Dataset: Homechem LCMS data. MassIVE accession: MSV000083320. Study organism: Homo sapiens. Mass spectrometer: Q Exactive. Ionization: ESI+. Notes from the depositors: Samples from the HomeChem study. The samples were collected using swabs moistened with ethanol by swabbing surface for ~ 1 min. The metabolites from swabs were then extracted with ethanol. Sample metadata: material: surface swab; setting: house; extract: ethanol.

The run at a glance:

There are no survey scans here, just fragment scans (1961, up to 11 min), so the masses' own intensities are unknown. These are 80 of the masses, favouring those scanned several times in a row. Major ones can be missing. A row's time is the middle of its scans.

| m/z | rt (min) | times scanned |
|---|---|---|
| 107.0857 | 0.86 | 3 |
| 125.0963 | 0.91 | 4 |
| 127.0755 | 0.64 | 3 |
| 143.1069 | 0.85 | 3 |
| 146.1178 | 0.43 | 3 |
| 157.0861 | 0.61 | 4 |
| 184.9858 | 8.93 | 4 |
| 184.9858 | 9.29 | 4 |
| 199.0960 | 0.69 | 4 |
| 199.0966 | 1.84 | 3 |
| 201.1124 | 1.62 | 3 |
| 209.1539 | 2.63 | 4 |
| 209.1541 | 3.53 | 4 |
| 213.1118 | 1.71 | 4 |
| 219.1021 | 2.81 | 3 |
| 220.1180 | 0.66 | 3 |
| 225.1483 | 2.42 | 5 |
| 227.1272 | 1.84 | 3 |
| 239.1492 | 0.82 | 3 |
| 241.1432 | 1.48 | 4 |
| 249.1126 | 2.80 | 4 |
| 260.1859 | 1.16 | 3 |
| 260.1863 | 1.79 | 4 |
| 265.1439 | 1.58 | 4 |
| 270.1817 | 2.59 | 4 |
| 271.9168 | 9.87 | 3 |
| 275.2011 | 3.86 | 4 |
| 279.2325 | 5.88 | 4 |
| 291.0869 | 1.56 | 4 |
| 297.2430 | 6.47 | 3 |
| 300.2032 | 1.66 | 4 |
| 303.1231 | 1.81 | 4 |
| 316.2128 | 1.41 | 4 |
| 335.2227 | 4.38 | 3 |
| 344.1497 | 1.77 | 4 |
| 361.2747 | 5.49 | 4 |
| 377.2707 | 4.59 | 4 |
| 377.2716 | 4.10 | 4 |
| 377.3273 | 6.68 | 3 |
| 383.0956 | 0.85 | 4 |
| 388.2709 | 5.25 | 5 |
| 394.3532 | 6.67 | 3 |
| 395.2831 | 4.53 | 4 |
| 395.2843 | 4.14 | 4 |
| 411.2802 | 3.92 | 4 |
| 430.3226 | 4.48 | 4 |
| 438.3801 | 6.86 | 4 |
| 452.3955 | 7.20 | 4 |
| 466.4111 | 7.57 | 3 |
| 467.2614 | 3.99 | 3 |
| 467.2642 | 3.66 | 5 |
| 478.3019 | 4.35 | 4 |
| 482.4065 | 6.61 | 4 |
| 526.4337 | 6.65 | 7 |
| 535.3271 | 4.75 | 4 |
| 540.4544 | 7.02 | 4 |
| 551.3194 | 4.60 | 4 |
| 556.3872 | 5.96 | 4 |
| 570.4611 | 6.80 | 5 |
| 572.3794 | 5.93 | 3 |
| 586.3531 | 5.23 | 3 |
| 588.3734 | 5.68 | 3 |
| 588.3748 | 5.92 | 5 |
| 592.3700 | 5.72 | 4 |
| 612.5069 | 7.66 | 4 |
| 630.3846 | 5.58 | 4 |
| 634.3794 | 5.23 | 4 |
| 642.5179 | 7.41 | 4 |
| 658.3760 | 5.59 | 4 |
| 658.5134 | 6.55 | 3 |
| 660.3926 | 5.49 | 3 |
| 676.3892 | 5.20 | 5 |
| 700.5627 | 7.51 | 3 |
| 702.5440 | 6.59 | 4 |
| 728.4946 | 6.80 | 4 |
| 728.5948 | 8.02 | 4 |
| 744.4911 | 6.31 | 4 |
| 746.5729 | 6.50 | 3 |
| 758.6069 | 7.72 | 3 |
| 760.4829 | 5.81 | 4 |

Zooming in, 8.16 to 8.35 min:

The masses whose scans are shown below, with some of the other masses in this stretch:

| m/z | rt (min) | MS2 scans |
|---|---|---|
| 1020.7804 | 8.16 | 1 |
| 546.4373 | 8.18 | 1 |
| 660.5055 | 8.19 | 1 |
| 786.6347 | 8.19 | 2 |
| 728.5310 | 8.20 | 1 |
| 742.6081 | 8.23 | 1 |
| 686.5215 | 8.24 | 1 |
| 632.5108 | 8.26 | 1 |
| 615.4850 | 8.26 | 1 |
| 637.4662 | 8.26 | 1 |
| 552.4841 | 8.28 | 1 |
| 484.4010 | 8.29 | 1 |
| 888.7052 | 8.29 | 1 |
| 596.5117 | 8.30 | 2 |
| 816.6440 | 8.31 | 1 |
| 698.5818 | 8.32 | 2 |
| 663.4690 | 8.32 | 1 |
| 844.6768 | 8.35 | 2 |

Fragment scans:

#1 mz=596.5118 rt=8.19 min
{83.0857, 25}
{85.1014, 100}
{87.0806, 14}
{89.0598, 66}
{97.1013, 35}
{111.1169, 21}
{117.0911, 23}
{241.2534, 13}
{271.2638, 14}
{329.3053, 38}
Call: Tentatively CCCCCCCCCCCCCCCOCC(C)OCC(C)OCC(C)OCCOCCOCCOCCO or a related isomer (C32H66O8, [M+NH4]+). Confidence 0.51. Likely class: Organooxygen compounds.
Annotated peaks: 271.2638 C17H35O2+ | 241.2534 C16H33O+ | 117.0911 C6H13O2+ | 111.1169 C8H15+ | 97.1013 C7H13+ | 87.0806 C5H11O+ | 85.1014 C6H13+ | 83.0857 C6H11+

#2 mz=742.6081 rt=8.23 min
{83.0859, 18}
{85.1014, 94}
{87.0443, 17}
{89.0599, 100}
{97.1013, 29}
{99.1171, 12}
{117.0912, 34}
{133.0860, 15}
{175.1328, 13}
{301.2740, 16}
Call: C39H84NO11+; most likely C39H80O11 as [M+NH4]+. No structure assigned. Confidence 0.87. Likely class: Organooxygen compounds.
Annotated peaks: 301.2740 C18H37O3+ | 175.1328 C9H19O3+ | 117.0912 C6H13O2+ | 99.1171 C7H15+ | 97.1013 C7H13+ | 87.0443 C4H7O2+ | 85.1014 C6H13+ | 83.0859 C6H11+

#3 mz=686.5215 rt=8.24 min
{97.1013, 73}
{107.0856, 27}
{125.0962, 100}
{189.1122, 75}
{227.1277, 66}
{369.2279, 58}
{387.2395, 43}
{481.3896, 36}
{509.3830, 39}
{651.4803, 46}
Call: Best ion formula, uncertain: C38H72NO9+.
Annotated peaks: 509.3830 C30H53O6+ | 481.3896 C29H53O5+ | 387.2395 C20H35O7+ | 369.2279 C20H33O6+ | 227.1277 C12H19O4+ | 189.1122 C9H17O4+ | 107.0856 C8H11+ | 97.1013 C7H13+

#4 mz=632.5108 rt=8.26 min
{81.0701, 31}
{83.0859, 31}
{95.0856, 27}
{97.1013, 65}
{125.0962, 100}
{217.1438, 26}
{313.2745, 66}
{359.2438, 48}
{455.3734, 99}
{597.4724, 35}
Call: Best ion formula, uncertain: C35H70NO8+.
Annotated peaks: 597.4724 C35H65O7+ | 455.3734 C27H51O5+ | 359.2438 C19H35O6+ | 313.2745 C19H37O3+ | 217.1438 C11H21O4+ | 97.1013 C7H13+ | 95.0856 C7H11+ | 83.0859 C6H11+ | 81.0701 C6H9+

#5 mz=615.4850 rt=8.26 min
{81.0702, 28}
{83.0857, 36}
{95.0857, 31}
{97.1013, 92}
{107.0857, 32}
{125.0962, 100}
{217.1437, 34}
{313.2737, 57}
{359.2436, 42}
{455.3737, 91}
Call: Best ion formula, uncertain: C35H67O8+.
Annotated peaks: 455.3737 C27H51O5+ | 359.2436 C19H35O6+ | 313.2737 C19H37O3+ | 217.1437 C11H21O4+ | 107.0857 C8H11+ | 97.1013 C7H13+ | 95.0857 C7H11+ | 83.0857 C6H11+ | 81.0702 C6H9+

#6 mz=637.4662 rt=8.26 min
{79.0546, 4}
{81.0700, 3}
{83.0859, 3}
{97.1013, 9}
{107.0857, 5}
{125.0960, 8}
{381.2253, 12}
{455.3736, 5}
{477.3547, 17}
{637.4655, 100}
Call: Best ion formula, uncertain: C35H66NaO8+.
Annotated peaks: 637.4655 C35H66NaO8+ (precursor) | 477.3547 C27H50NaO5+ | 455.3736 C27H51O5+ | 381.2253 C19H34NaO6+ | 107.0857 C8H11+ | 97.1013 C7H13+ | 83.0859 C6H11+ | 81.0700 C6H9+ | 79.0546 C6H7+

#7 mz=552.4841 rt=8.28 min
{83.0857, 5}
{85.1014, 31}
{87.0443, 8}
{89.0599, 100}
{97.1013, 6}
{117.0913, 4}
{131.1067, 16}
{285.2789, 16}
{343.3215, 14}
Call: C30H66NO7+; most likely C30H62O7 as [M+NH4]+. No structure assigned. Confidence 0.95.
Annotated peaks: 285.2789 C18H37O2+ | 131.1067 C7H15O2+ | 117.0913 C6H13O2+ | 97.1013 C7H13+ | 87.0443 C4H7O2+ | 85.1014 C6H13+ | 83.0857 C6H11+
Chance of each structure for C30H62O7 [M+NH4]+: CCCCCCCCCCCCCCOCC(C)OCC(C)OCC(C)OCC(C)OCCOCCO: 7% | CCCCCCCCCCCCCCOCCOCCOCC(C)OCC(C)OCC(C)OCC(C)O (in silico): 4% | not listed: 89%

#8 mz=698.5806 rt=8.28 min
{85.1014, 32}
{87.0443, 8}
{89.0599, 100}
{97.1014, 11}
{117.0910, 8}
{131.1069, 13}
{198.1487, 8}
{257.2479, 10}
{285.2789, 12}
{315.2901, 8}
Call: C37H80NO10+; most likely C37H76O10 as [M+NH4]+. No structure assigned. Confidence 0.82.
Annotated peaks: 315.2901 C19H39O3+ | 285.2789 C18H37O2+ | 257.2479 C16H33O2+ | 198.1487 C11H20NO2+ | 131.1069 C7H15O2+ | 117.0910 C6H13O2+ | 97.1014 C7H13+ | 87.0443 C4H7O2+ | 85.1014 C6H13+
Chance of each structure for C37H76O10 [M+NH4]+: CCCCCCCCCCCCCCOCC(C)OCC(C)OCC(C)OCC(C)OCC(C)OCCOCCOCCOCCO: 10% | not listed: 90%

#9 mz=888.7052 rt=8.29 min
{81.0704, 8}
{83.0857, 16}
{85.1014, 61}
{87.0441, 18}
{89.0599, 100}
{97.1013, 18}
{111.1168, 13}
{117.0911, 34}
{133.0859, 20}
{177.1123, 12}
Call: C46H98NO14+; most likely C46H94O14 as [M+NH4]+. No structure assigned. Confidence 0.75.
Annotated peaks: 177.1123 C8H17O4+ | 133.0859 C6H13O3+ | 117.0911 C6H13O2+ | 111.1168 C8H15+ | 97.1013 C7H13+ | 89.0599 C4H9O2+ | 87.0441 C4H7O2+ | 85.1014 C6H13+ | 83.0857 C6H11+ | 81.0704 C6H9+

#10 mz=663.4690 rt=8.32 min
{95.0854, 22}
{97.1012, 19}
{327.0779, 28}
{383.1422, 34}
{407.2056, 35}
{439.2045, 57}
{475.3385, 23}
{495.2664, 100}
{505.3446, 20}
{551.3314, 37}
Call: Fragments with one fitting formula: 97.1012 C7H13+, 95.0854 C7H11+.

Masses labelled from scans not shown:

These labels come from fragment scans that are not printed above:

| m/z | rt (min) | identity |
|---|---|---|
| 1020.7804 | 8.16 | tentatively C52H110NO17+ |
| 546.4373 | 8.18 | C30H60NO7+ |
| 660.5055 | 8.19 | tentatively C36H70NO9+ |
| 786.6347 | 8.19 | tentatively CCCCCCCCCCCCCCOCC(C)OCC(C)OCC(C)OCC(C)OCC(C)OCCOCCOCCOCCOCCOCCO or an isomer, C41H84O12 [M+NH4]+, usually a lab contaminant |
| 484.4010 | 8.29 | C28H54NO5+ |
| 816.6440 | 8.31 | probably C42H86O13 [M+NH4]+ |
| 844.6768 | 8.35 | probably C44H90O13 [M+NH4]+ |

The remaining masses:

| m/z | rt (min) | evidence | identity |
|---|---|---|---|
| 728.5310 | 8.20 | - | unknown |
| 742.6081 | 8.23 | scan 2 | probably C39H80O11 [M+NH4]+, in a PEG-type series, so probably a contaminant |
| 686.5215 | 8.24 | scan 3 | tentatively C38H72NO9+ |
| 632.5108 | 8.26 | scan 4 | tentatively C35H70NO8+ |
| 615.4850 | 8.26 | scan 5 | tentatively C35H67O8+ |
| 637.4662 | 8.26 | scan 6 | tentatively C35H66NaO8+ |
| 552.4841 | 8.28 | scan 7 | probably C30H62O7 [M+NH4]+ |
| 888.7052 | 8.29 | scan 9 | probably C46H94O14 [M+NH4]+ |
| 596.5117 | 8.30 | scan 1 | tentatively CCCCCCCCCCCCCCCOCC(C)OCC(C)OCC(C)OCCOCCOCCOCCO or an isomer, C32H66O8 [M+NH4]+, usually a lab contaminant |
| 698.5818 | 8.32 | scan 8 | probably C37H76O10 [M+NH4]+, in a PEG-type series, so probably a contaminant |
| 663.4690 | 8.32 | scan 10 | unknown |